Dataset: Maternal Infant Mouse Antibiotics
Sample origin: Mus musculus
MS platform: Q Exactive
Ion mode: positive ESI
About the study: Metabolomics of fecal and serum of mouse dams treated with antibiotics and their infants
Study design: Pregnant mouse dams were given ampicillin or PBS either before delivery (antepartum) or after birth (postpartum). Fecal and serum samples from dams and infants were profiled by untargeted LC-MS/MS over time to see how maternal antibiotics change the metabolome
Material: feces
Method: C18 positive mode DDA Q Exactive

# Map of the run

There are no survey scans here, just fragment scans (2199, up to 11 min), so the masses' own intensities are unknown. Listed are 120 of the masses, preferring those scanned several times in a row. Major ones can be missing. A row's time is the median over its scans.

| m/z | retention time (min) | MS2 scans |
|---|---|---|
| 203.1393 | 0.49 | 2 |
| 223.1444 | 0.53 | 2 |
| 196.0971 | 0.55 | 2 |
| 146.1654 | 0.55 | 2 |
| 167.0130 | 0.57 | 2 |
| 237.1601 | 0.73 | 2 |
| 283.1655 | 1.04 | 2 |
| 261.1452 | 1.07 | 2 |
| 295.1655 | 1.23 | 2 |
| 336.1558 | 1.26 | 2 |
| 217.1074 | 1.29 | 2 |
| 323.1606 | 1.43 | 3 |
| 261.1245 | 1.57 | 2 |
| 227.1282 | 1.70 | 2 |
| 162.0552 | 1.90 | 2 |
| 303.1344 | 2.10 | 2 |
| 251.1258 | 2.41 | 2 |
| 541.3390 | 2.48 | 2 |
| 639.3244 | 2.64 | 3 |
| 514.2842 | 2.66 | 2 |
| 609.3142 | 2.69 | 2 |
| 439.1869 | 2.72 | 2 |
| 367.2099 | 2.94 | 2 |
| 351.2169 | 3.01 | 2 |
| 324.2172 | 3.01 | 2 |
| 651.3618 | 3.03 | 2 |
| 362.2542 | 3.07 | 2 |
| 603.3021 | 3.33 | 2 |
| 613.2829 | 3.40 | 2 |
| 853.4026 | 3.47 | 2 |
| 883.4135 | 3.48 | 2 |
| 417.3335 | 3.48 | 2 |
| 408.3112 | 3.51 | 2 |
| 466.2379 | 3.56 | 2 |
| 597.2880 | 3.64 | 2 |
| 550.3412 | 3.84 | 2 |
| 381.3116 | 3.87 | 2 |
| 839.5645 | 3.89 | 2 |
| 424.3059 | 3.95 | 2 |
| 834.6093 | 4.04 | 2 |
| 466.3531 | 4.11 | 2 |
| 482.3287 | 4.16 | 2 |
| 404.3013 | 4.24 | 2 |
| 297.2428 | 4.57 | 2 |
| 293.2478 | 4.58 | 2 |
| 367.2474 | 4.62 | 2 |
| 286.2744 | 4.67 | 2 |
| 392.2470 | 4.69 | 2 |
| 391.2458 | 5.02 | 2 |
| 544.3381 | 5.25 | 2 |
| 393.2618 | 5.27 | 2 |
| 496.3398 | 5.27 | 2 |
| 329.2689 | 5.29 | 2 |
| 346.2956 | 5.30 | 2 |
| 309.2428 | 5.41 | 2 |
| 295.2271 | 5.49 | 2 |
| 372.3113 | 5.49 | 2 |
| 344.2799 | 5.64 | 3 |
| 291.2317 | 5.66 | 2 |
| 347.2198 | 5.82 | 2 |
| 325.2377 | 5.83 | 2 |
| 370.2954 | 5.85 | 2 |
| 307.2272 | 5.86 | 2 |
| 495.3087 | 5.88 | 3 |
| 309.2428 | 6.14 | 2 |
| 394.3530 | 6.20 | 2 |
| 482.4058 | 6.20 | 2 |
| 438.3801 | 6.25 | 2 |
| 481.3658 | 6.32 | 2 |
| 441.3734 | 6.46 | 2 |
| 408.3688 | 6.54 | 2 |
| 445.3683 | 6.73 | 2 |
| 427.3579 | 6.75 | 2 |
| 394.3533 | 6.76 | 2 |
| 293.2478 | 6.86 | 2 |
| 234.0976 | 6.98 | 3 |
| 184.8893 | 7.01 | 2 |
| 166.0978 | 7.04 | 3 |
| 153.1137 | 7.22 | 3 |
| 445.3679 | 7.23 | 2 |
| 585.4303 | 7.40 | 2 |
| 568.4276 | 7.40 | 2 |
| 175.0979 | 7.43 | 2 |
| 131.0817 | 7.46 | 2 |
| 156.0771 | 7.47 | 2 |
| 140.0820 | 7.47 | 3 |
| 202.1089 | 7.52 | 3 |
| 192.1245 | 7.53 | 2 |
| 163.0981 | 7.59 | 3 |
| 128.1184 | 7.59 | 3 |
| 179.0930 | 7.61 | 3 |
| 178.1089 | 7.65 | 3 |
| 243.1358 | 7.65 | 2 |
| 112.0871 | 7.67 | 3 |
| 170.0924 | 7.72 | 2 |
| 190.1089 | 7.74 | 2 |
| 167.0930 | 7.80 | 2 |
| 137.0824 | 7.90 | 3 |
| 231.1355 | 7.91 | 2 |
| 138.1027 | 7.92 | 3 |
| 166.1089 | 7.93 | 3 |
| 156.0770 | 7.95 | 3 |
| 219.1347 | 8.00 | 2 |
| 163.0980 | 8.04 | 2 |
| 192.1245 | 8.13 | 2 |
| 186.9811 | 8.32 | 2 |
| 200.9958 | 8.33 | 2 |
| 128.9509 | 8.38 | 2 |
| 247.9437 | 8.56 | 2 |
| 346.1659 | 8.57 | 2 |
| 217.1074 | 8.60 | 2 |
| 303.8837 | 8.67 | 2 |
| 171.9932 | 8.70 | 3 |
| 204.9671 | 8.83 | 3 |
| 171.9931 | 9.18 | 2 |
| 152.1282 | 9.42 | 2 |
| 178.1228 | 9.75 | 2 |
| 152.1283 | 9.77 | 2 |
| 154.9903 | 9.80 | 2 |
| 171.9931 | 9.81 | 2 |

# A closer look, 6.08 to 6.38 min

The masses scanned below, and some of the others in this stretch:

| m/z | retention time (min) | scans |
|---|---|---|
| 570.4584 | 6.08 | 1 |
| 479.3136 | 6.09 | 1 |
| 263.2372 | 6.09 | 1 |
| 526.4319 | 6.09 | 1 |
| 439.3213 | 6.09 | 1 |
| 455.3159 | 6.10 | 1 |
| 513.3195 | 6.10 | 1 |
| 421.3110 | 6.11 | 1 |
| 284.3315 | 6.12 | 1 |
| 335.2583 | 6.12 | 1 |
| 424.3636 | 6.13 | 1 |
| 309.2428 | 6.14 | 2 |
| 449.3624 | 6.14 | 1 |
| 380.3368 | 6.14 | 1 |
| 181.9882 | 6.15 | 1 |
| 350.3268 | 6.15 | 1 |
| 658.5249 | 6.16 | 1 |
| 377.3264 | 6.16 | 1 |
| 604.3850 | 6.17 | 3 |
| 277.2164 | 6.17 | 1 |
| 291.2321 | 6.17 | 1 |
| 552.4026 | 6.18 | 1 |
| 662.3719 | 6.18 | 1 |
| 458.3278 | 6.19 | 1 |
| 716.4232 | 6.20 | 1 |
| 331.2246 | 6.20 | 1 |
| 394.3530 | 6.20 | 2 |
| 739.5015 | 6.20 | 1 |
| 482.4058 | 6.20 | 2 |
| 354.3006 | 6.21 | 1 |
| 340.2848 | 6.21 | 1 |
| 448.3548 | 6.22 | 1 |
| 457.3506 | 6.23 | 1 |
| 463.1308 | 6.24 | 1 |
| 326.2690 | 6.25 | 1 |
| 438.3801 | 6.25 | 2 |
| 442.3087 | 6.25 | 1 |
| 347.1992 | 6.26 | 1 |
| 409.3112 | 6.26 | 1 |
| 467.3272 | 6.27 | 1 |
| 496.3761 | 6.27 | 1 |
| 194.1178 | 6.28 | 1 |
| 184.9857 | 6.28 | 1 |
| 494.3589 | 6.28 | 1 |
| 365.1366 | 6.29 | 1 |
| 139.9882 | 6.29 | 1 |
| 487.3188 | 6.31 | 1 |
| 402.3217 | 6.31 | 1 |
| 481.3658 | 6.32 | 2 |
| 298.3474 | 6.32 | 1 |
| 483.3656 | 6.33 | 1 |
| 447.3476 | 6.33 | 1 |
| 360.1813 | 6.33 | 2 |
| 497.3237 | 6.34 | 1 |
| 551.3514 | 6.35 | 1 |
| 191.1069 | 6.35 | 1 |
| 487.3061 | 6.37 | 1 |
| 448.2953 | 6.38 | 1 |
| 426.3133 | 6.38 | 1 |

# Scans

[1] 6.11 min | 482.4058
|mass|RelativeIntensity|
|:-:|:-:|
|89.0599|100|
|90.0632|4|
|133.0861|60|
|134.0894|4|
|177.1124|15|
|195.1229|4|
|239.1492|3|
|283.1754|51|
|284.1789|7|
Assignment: Likely formula C25H52O7 ([M+NH4]+, ion C25H56NO7+).
Assigned peaks:
- m/z 283.1754 C12H27O7+ loss of C13H29N
Structure candidates for C25H52O7 [M+NH4]+, most likely first:
- CCCCCCCCCCCCCOCCOCCOCCOCCOCCOCCO (27%)
- CCCCCCCCCCCC(C)OCCOCCOCCOCCOCCOCCO (in silico) (8%)
- none of these (65%)

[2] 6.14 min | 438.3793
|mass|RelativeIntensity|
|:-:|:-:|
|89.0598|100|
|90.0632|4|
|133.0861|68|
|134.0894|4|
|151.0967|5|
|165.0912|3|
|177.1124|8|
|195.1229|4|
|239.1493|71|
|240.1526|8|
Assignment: Likely formula C23H48O6 ([M+NH4]+, ion C23H52NO6+).
Assigned peaks:
- m/z 151.0967 C6H15O4+
- m/z 195.1229 C8H19O5+
- m/z 239.1493 C10H23O6+ loss of C13H29N
Structure candidates for C23H48O6 [M+NH4]+, most likely first:
- 2-[2-[2-[2-(2-tridecoxyethoxy)ethoxy]ethoxy]ethoxy]ethanol, CCCCCCCCCCCCCOCCOCCOCCOCCOCCO (20%)
- CCCCCCCCCCCC(C)OCCOCCOCCOCCOCCO (in silico) (11%)
- none of these (69%)

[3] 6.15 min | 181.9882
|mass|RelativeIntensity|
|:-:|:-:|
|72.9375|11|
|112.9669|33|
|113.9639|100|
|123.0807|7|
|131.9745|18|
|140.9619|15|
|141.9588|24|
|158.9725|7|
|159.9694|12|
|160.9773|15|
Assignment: Likely inorganic or metal-containing ion.

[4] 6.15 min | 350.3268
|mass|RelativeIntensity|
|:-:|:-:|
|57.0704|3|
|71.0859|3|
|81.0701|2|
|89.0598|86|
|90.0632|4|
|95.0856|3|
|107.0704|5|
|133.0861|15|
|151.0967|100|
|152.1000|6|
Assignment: [M+NH4]+ of C19H40O4; a weak lead is 2-[2-(2-tridecoxyethoxy)ethoxy]ethanol, CCCCCCCCCCCCCOCCOCCOCCO or something close to it.
Assigned peaks:
- m/z 107.0704 C4H11O3+
- m/z 151.0967 C6H15O4+ loss of C13H29N

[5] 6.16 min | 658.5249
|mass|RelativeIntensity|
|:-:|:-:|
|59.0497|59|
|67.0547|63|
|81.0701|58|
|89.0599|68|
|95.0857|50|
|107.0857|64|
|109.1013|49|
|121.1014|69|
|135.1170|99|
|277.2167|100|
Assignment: Likely formula C37H68O8 ([M+NH4]+, ion C37H72NO8+).
Assigned peaks:
- m/z 59.0497 C3H7O+
- m/z 67.0547 C5H7+
- m/z 81.0701 C6H9+
- m/z 95.0857 C7H11+
- m/z 107.0857 C8H11+
- m/z 109.1013 C8H13+
- m/z 135.1170 C10H15+
- m/z 277.2167 C18H29O2+

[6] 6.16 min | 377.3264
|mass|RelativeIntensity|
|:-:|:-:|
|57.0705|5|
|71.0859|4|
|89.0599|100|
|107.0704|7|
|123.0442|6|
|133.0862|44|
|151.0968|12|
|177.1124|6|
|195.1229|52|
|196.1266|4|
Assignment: [M+H]+ of C21H44O5; a weak lead is 2-[2-[2-(2-tridecoxyethoxy)ethoxy]ethoxy]ethanol, CCCCCCCCCCCCCOCCOCCOCCOCCO or something close to it.
Assigned peaks:
- m/z 57.0705 C4H9+
- m/z 71.0859 C5H11+
- m/z 107.0704 C4H11O3+
- m/z 151.0968 C6H15O4+
- m/z 195.1229 C8H19O5+ loss of C13H26

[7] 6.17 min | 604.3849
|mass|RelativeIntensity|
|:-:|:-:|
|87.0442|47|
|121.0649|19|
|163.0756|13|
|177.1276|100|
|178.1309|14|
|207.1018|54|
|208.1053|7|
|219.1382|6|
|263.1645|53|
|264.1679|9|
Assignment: [M+NH4]+ of C34H50O8, probably Cc1cc(CCC(=O)OCCOCCOCCOC(=O)CCc2cc(C)c(O)c(C(C)(C)C)c2)cc(C(C)(C)C)c1O. Likely class: Benzene and substituted derivatives.
Assigned peaks:
- m/z 87.0442 C4H7O2+
- m/z 121.0649 C8H9O+
- m/z 163.0756 C10H11O2+
- m/z 177.1276 C12H17O+ (*Cc1cc(C)c(O)c(C(C)(C)C)c1)
- m/z 207.1018 C12H15O3+
- m/z 219.1382 C14H19O2+ (*C(=O)CCc1cc(C)c(O)c(C(C)(C)C)c1)
- m/z 263.1645 C16H23O3+ (*CCOC(=O)CCc1cc(C)c(O)c(C(C)(C)C)c1)
Structure candidates for C34H50O8 [M+NH4]+, most likely first:
- Cc1cc(CCC(=O)OCCOCCOCCOC(=O)CCc2cc(C)c(O)c(C(C)(C)C)c2)cc(C(C)(C)C)c1O (85%)
- none of these (15%)

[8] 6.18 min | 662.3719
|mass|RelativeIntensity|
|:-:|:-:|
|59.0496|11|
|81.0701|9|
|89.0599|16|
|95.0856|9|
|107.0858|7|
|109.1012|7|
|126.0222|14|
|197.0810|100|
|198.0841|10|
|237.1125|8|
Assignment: Best ion formula, uncertain: C36H56NO8S+.
Assigned peaks:
- m/z 59.0496 C3H7O+
- m/z 81.0701 C6H9+
- m/z 95.0856 C7H11+
- m/z 107.0858 C8H11+
- m/z 109.1012 C8H13+
- m/z 126.0222 C2H8NO3S+
- m/z 197.0810 C10H13O4+
- m/z 237.1125 C13H17O4+

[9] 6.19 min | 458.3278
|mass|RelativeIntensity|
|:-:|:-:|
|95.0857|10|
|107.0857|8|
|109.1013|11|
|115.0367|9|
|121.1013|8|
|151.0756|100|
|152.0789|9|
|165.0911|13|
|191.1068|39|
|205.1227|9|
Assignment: Likely formula C28H40O4 ([M+NH4]+, ion C28H44NO4+).
Assigned peaks:
- m/z 95.0857 C7H11+
- m/z 107.0857 C8H11+
- m/z 109.1013 C8H13+
- m/z 151.0756 C9H11O2+
- m/z 165.0911 C10H13O2+
- m/z 191.1068 C12H15O2+
- m/z 205.1227 C13H17O2+
Structure candidates for C28H40O4 [M+NH4]+, most likely first:
- 13'-carboxy-gamma-tocotrienol, CC(=CCCC(C)=CCCC1(C)CCc2cc(O)c(C)c(C)c2O1)CCC=C(C)C(=O)O (21%)
- CC(=CCCC(C)=CCCC1(C)CCc2c(C)c(O)cc(C)c2O1)CCC=C(C)C(=O)O (7%)
- CC(=CCCC1(C)CCc2cc(O)cc(C)c2O1)CCC=C(C)CC(C)C=C(C)C(=O)O (4%)
- none of these (68%)

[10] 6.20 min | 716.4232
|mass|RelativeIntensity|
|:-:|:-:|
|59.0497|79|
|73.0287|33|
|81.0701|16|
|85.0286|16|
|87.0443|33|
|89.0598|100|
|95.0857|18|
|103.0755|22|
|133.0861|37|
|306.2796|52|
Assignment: Formula candidates: C36H62NO13+, score 0.65. The first would be C36H58O13 as [M+NH4]+. Under C36H62NO13+: peaks explained: 306.2796 C20H36NO+, 133.0861 C6H13O3+, 103.0755 C5H11O2+, 95.0857 C7H11+, 89.0598 C4H9O2+, 87.0443 C4H7O2+, 85.0286 C4H5O2+, 81.0701 C6H9+, 73.0287 C3H5O2+, 59.0497 C3H7O+. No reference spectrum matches.

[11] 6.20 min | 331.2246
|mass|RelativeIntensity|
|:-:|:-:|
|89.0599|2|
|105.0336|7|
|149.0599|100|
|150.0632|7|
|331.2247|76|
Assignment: Best ion formula, uncertain: C19H32NaO3+. This ion alone may not settle the call.
Assigned peaks:
- m/z 105.0336 C7H5O+
- m/z 149.0599 C9H9O2+
- m/z 331.2247 C19H32NaO3+ (precursor)

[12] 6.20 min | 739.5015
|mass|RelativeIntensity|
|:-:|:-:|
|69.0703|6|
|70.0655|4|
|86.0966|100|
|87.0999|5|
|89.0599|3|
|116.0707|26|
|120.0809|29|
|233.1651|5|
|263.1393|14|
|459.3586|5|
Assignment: Likely formula C42H66N4O7 ([M+H]+, ion C42H67N4O7+).
Assigned peaks:
- m/z 69.0703 C5H9+
- m/z 86.0966 C5H12N+
- m/z 116.0707 C5H10NO2+
- m/z 120.0809 C8H10N+
- m/z 233.1651 C14H21N2O+
- m/z 263.1393 C14H19N2O3+
- m/z 459.3586 C28H47N2O3+
Structure candidates for C42H66N4O7 [M+H]+, most likely first:
- CCCCCC=CCC=CCCCCCCCC(=O)NC(C(=O)NC(C(=O)NC(Cc1ccccc1)C(=O)N1CCCC1C(=O)O)C(C)CC)C(C)O (in silico) (18%)
- none of these (82%)

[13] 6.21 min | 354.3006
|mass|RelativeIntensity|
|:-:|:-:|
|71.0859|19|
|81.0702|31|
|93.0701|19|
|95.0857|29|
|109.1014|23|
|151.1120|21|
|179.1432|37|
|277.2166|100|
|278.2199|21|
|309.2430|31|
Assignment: The ion is C21H40NO3+.
Assigned peaks:
- m/z 71.0859 C5H11+
- m/z 81.0702 C6H9+
- m/z 93.0701 C7H9+
- m/z 95.0857 C7H11+
- m/z 109.1014 C8H13+
- m/z 151.1120 C10H15O+
- m/z 179.1432 C12H19O+ loss of C9H21NO2
- m/z 277.2166 C18H29O2+
- m/z 309.2430 C19H33O3+ loss of C2H7N

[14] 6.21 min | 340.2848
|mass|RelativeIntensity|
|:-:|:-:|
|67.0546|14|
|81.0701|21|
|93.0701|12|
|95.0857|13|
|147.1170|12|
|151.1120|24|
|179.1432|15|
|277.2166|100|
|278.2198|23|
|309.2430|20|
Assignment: The ion is C20H38NO3+.
Assigned peaks:
- m/z 67.0546 C5H7+
- m/z 81.0701 C6H9+
- m/z 93.0701 C7H9+
- m/z 95.0857 C7H11+
- m/z 147.1170 C11H15+
- m/z 151.1120 C10H15O+ loss of C10H23NO2
- m/z 179.1432 C12H19O+ loss of C8H19NO2
- m/z 277.2166 C18H29O2+
- m/z 309.2430 C19H33O3+ loss of CH5N

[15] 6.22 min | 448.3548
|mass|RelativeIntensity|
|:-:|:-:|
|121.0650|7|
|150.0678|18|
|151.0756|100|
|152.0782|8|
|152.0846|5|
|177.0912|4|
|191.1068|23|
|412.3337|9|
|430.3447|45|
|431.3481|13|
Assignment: Losses from the precursor: H2O to 430.3447. Fragments with one fitting formula: 151.0756 C9H11O2+, 121.0650 C8H9O+. Formula candidates: C24H51NO4P+, score 0.32; C26H46N3O3+, score 0.15. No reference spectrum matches.

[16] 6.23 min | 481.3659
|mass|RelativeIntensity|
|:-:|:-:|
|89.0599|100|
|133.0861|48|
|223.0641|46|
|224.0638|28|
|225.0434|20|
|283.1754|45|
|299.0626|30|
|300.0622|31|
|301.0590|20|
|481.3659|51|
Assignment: The ion is C30H50NaO3+. This ion alone may not settle the call.

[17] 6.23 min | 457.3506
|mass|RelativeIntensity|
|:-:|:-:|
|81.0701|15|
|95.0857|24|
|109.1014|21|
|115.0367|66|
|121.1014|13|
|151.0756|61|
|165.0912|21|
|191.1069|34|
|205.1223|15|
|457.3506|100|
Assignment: Fragments with one fitting formula: 151.0756 C9H11O2+, 109.1014 C8H13+, 95.0857 C7H11+, 81.0701 C6H9+. Formula: undetermined. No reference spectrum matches.

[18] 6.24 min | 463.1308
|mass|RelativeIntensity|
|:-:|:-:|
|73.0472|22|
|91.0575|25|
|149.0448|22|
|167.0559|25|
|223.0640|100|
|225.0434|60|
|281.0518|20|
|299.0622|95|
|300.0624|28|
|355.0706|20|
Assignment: Fragments with one fitting formula: 149.0448 C5H9O5+. Formula: undetermined. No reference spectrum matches.

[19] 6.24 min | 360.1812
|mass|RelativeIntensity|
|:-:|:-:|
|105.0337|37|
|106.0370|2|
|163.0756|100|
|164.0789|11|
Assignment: Tentatively Di(propylene glycol) dibenzoate, CC(COCC(C)OC(=O)c1ccccc1)OC(=O)c1ccccc1 (C20H22O5, [M+NH4]+).
Assigned peaks:
- m/z 105.0337 C7H5O+
- m/z 163.0756 C10H11O2+ loss of C10H15NO3
Structure candidates for C20H22O5 [M+NH4]+, most likely first:
- Di(propylene glycol) dibenzoate, CC(COCC(C)OC(=O)c1ccccc1)OC(=O)c1ccccc1 (63%)
- 2-(2-benzoyloxypropoxy)propyl benzoate, CC(COC(=O)c1ccccc1)OCC(C)OC(=O)c1ccccc1 (14%)
- 2-(1-benzoyloxypropan-2-yloxy)propyl benzoate, CC(COC(=O)c1ccccc1)OC(C)COC(=O)c1ccccc1 (6%)
- 3-(3-benzoyloxypropoxy)propyl benzoate, O=C(OCCCOCCCOC(=O)c1ccccc1)c1ccccc1 (4%)
- none of these (13%)

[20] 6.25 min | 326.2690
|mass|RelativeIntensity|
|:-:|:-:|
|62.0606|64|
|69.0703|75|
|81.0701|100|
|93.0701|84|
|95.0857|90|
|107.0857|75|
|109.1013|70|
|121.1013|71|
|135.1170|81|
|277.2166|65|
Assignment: The ion is C19H36NO3+.
Assigned peaks:
- m/z 62.0606 C2H8NO+
- m/z 69.0703 C5H9+
- m/z 81.0701 C6H9+
- m/z 93.0701 C7H9+
- m/z 95.0857 C7H11+
- m/z 107.0857 C8H11+
- m/z 109.1013 C8H13+
- m/z 135.1170 C10H15+ loss of C9H21NO3
- m/z 277.2166 C18H29O2+

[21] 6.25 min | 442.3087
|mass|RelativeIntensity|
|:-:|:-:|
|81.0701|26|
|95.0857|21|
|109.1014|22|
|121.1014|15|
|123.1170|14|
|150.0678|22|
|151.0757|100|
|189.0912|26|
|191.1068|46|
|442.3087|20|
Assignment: Formula candidates: C24H45NO4P+, score 0.66. The first would be C24H44NO4P as [M+H]+. Under C24H45NO4P+: fragment formulas: 123.1170 C9H15+, 109.1014 C8H13+, 95.0857 C7H11+, 81.0701 C6H9+. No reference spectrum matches.

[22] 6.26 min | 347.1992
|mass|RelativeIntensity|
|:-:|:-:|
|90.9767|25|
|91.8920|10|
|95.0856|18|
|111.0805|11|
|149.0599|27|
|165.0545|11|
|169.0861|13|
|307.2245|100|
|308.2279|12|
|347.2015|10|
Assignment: Best ion formula, uncertain: C19H32KO3+. This ion alone may not settle the call.

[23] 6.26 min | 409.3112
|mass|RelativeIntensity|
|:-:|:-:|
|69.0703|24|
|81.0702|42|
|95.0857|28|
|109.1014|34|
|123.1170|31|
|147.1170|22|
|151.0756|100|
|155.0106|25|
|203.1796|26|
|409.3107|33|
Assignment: Fragments with one fitting formula: 151.0756 C9H11O2+, 147.1170 C11H15+, 123.1170 C9H15+, 109.1014 C8H13+, 95.0857 C7H11+, 81.0702 C6H9+, 69.0703 C5H9+. Formula: undetermined. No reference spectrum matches.

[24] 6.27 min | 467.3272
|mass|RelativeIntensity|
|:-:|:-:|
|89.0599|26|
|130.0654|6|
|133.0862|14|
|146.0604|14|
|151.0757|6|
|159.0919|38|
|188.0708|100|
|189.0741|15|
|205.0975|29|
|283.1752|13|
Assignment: Tentatively the lipid FA 18:2 amide of tryptophan (C29H42N2O3, [M+H]+).
Assigned peaks:
- m/z 130.0654 C9H8N+
- m/z 146.0604 C9H8NO+
- m/z 151.0757 C9H11O2+
- m/z 159.0919 C10H11N2+
- m/z 188.0708 C11H10NO2+
- m/z 205.0975 C11H13N2O2+

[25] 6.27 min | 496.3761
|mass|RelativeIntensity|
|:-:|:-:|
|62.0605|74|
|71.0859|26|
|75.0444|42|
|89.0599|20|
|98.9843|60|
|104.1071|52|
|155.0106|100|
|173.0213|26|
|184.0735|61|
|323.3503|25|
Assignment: Lipid LPE O-20:0 (C25H54NO6P, [M+H]+); chains and positions are not fixed.
Assigned peaks:
- m/z 62.0605 C2H8NO+
- m/z 71.0859 C5H11+
- m/z 75.0444 C3H7O2+
- m/z 98.9843 H4O4P+
- m/z 104.1071 C5H14NO+
- m/z 155.0106 C3H8O5P+
- m/z 173.0213 C3H10O6P+
- m/z 184.0735 C5H15NO4P+

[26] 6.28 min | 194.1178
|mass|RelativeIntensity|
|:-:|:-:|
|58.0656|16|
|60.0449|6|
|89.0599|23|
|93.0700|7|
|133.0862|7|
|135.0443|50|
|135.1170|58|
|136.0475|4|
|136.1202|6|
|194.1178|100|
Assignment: Best ion formula, uncertain: C11H16NO2+.
Assigned peaks:
- m/z 58.0656 C3H8N+ loss of C8H8O2
- m/z 60.0449 C2H6NO+ loss of C9H10O
- m/z 93.0700 C7H9+ loss of C4H7NO2
- m/z 135.0443 C8H7O2+ loss of C3H9N
- m/z 135.1170 C10H15+ loss of CHNO2
- m/z 194.1178 C11H16NO2+ (precursor)

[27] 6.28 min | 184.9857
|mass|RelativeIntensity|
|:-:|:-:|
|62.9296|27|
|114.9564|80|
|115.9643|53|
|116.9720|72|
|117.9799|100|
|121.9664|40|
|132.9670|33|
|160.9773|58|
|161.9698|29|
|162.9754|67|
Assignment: Likely inorganic or metal-containing ion.

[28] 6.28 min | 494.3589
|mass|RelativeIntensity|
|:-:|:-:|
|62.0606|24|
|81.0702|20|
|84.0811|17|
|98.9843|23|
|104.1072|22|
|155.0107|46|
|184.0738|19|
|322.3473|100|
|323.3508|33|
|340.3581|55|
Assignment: Tentatively the lipid LPE O-20:1 (C25H52NO6P, [M+H]+). This scan alone may not settle the call.
Assigned peaks:
- m/z 62.0606 C2H8NO+
- m/z 81.0702 C6H9+
- m/z 84.0811 C5H10N+
- m/z 98.9843 H4O4P+
- m/z 104.1072 C5H14NO+
- m/z 155.0107 C3H8O5P+
- m/z 184.0738 C5H15NO4P+
- m/z 322.3473 C22H44N+ loss of C3H9O6P
- m/z 340.3581 C22H46NO+ loss of C3H7O5P

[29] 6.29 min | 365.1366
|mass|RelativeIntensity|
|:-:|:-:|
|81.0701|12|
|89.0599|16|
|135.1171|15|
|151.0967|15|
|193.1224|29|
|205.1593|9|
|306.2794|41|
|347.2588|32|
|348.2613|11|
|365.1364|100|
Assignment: The ion is C20H22NaO5+. This ion alone may not settle the call.
Assigned peaks:
- m/z 81.0701 C6H9+
- m/z 135.1171 C10H15+
- m/z 151.0967 C6H15O4+
- m/z 193.1224 C12H17O2+ loss of C8H5NaO3
- m/z 365.1364 C20H22NaO5+ (precursor)

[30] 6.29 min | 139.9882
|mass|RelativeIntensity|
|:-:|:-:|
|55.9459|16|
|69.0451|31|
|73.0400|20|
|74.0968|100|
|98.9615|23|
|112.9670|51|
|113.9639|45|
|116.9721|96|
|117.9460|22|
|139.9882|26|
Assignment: Likely inorganic or metal-containing ion. This scan alone may not settle the call.

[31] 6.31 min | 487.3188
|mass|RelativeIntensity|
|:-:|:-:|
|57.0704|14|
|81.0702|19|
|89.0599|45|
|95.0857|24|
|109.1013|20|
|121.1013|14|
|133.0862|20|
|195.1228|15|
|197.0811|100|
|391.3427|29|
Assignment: Formula candidates: C26H48O6P+, score 0.62. The first would be C26H47O6P as [M+H]+. Under C26H48O6P+: fragment formulas: 109.1013 C8H13+, 95.0857 C7H11+, 81.0702 C6H9+, 57.0704 C4H9+. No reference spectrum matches.

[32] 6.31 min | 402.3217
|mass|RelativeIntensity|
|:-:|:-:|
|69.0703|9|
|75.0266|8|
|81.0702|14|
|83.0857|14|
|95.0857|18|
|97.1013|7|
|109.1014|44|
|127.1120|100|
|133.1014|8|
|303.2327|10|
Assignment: Best ion formula, uncertain: C22H44NO5+. This scan alone may not settle the call.
Assigned peaks:
- m/z 69.0703 C5H9+
- m/z 81.0702 C6H9+
- m/z 83.0857 C6H11+
- m/z 95.0857 C7H11+
- m/z 97.1013 C7H13+
- m/z 109.1014 C8H13+
- m/z 127.1120 C8H15O+
- m/z 133.1014 C10H13+
- m/z 303.2327 C20H31O2+

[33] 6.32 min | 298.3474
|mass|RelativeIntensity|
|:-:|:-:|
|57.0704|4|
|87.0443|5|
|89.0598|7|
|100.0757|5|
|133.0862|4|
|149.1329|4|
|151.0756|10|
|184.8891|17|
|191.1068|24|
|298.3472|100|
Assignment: Best ion formula, uncertain: C20H44N+. This scan alone may not settle the call.

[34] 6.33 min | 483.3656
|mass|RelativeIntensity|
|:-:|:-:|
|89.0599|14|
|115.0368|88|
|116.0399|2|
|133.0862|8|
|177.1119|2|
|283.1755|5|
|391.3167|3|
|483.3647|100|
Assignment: Likely formula C26H52O6 ([M+Na]+, ion C26H52NaO6+).
Assigned peaks:
- m/z 115.0368 C3H8NaO3+
- m/z 483.3647 C26H52NaO6+ (precursor)

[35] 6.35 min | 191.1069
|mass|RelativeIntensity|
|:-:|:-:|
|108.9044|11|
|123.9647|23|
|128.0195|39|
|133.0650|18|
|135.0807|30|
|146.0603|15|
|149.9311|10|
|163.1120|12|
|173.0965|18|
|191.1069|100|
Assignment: The ion is C12H15O2+.

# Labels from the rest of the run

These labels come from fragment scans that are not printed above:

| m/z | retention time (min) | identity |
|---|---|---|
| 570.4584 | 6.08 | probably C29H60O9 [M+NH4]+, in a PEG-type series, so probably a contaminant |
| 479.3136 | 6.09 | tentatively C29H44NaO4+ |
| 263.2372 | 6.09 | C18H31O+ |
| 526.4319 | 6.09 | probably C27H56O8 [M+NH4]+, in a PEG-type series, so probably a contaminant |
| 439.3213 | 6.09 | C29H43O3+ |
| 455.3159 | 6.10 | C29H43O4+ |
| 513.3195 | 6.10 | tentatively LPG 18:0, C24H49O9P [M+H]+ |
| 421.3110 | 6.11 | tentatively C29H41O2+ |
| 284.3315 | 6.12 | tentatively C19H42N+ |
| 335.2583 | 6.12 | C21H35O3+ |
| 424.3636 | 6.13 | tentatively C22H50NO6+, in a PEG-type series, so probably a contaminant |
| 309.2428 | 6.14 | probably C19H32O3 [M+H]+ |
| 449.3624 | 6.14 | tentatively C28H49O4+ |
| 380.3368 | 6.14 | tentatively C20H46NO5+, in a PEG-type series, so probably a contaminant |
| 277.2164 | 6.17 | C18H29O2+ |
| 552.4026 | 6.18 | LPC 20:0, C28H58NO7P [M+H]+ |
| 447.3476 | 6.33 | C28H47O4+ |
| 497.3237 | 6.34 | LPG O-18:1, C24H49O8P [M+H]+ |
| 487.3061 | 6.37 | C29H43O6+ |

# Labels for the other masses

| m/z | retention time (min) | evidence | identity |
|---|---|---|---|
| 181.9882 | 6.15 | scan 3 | probably an inorganic or metal-containing ion |
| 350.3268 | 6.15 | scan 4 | tentatively 2-[2-(2-tridecoxyethoxy)ethoxy]ethanol or an isomer, C19H40O4 [M+NH4]+, usually a lab contaminant |
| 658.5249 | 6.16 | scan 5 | probably C37H68O8 [M+NH4]+ |
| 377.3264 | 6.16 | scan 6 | tentatively 2-[2-[2-(2-tridecoxyethoxy)ethoxy]ethoxy]ethanol or an isomer, C21H44O5 [M+H]+, usually a lab contaminant |
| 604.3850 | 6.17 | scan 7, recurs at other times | likely Cc1cc(CCC(=O)OCCOCCOCCOC(=O)CCc2cc(C)c(O)c(C(C)(C)C)c2)cc(C(C)(C)C)c1O, C34H50O8 [M+NH4]+, usually a lab contaminant (perhaps background, or a peak's tail) |
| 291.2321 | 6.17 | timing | probably [M+H-H2O]+ of the molecule that gives 309.2428 (C19H32O3) |
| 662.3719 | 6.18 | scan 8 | tentatively C36H56NO8S+ |
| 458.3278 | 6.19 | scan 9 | probably C28H40O4 [M+NH4]+ |
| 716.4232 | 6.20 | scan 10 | unlabelled |
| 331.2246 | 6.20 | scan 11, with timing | probably [M+Na]+ of the molecule that gives 309.2428 (C19H32O3) |
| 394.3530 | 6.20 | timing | probably [M+NH4]+ of the molecule that gives 377.3264 (C21H44O5), usually a lab contaminant |
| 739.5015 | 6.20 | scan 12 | probably C42H66N4O7 [M+H]+ |
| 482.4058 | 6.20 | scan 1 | probably C25H52O7 [M+NH4]+, in a PEG-type series, so probably a contaminant |
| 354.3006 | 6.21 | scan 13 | C21H40NO3+ |
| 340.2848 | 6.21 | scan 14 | C20H38NO3+ |
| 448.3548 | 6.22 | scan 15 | unlabelled |
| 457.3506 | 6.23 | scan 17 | unlabelled |
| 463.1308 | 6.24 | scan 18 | unlabelled |
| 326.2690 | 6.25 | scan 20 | C19H36NO3+ |
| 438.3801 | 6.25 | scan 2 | probably C23H48O6 [M+NH4]+, in a PEG-type series, so probably a contaminant |
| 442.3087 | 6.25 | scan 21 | unlabelled |
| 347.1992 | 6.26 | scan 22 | tentatively C19H32KO3+ |
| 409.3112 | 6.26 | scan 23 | unlabelled |
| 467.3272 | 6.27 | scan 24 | tentatively FA 18:2 amide of tryptophan, C29H42N2O3 [M+H]+ |
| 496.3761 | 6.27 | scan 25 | LPE O-20:0, C25H54NO6P [M+H]+ |
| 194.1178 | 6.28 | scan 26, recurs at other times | tentatively C11H16NO2+ (perhaps background, or a peak's tail) |
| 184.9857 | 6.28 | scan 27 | probably an inorganic or metal-containing ion |
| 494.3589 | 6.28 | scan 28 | tentatively LPE O-20:1, C25H52NO6P [M+H]+ |
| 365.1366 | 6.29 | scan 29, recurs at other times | probably C20H22NaO5+ (perhaps background, or a peak's tail) |
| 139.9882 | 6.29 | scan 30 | probably an inorganic or metal-containing ion |
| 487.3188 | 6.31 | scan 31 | unlabelled |
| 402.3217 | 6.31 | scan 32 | tentatively C22H44NO5+ |
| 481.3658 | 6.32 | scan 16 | probably C30H50NaO3+ |
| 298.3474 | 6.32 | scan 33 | tentatively C20H44N+ |
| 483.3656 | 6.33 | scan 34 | probably C26H52O6 [M+Na]+ |
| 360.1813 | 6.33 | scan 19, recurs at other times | tentatively Di(propylene glycol) dibenzoate, C20H22O5 [M+NH4]+, usually a lab contaminant (perhaps background, or a peak's tail) |
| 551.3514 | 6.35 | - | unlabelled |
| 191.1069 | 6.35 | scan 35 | probably C12H15O2+ |
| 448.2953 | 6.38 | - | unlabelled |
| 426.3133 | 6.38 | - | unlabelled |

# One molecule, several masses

- At 6.14 min, 3 masses probably come from one molecule, C19H32O3: 309.2428 [M+H]+, 331.2246 [M+Na]+ and 291.2321 [M+H-H2O]+.
- At 6.16 min, 2 masses probably come from one molecule, tentatively 2-[2-[2-(2-tridecoxyethoxy)ethoxy]ethoxy]ethanol or an isomer (C21H44O5), usually a lab contaminant: 377.3264 [M+H]+ and 394.3530 [M+NH4]+.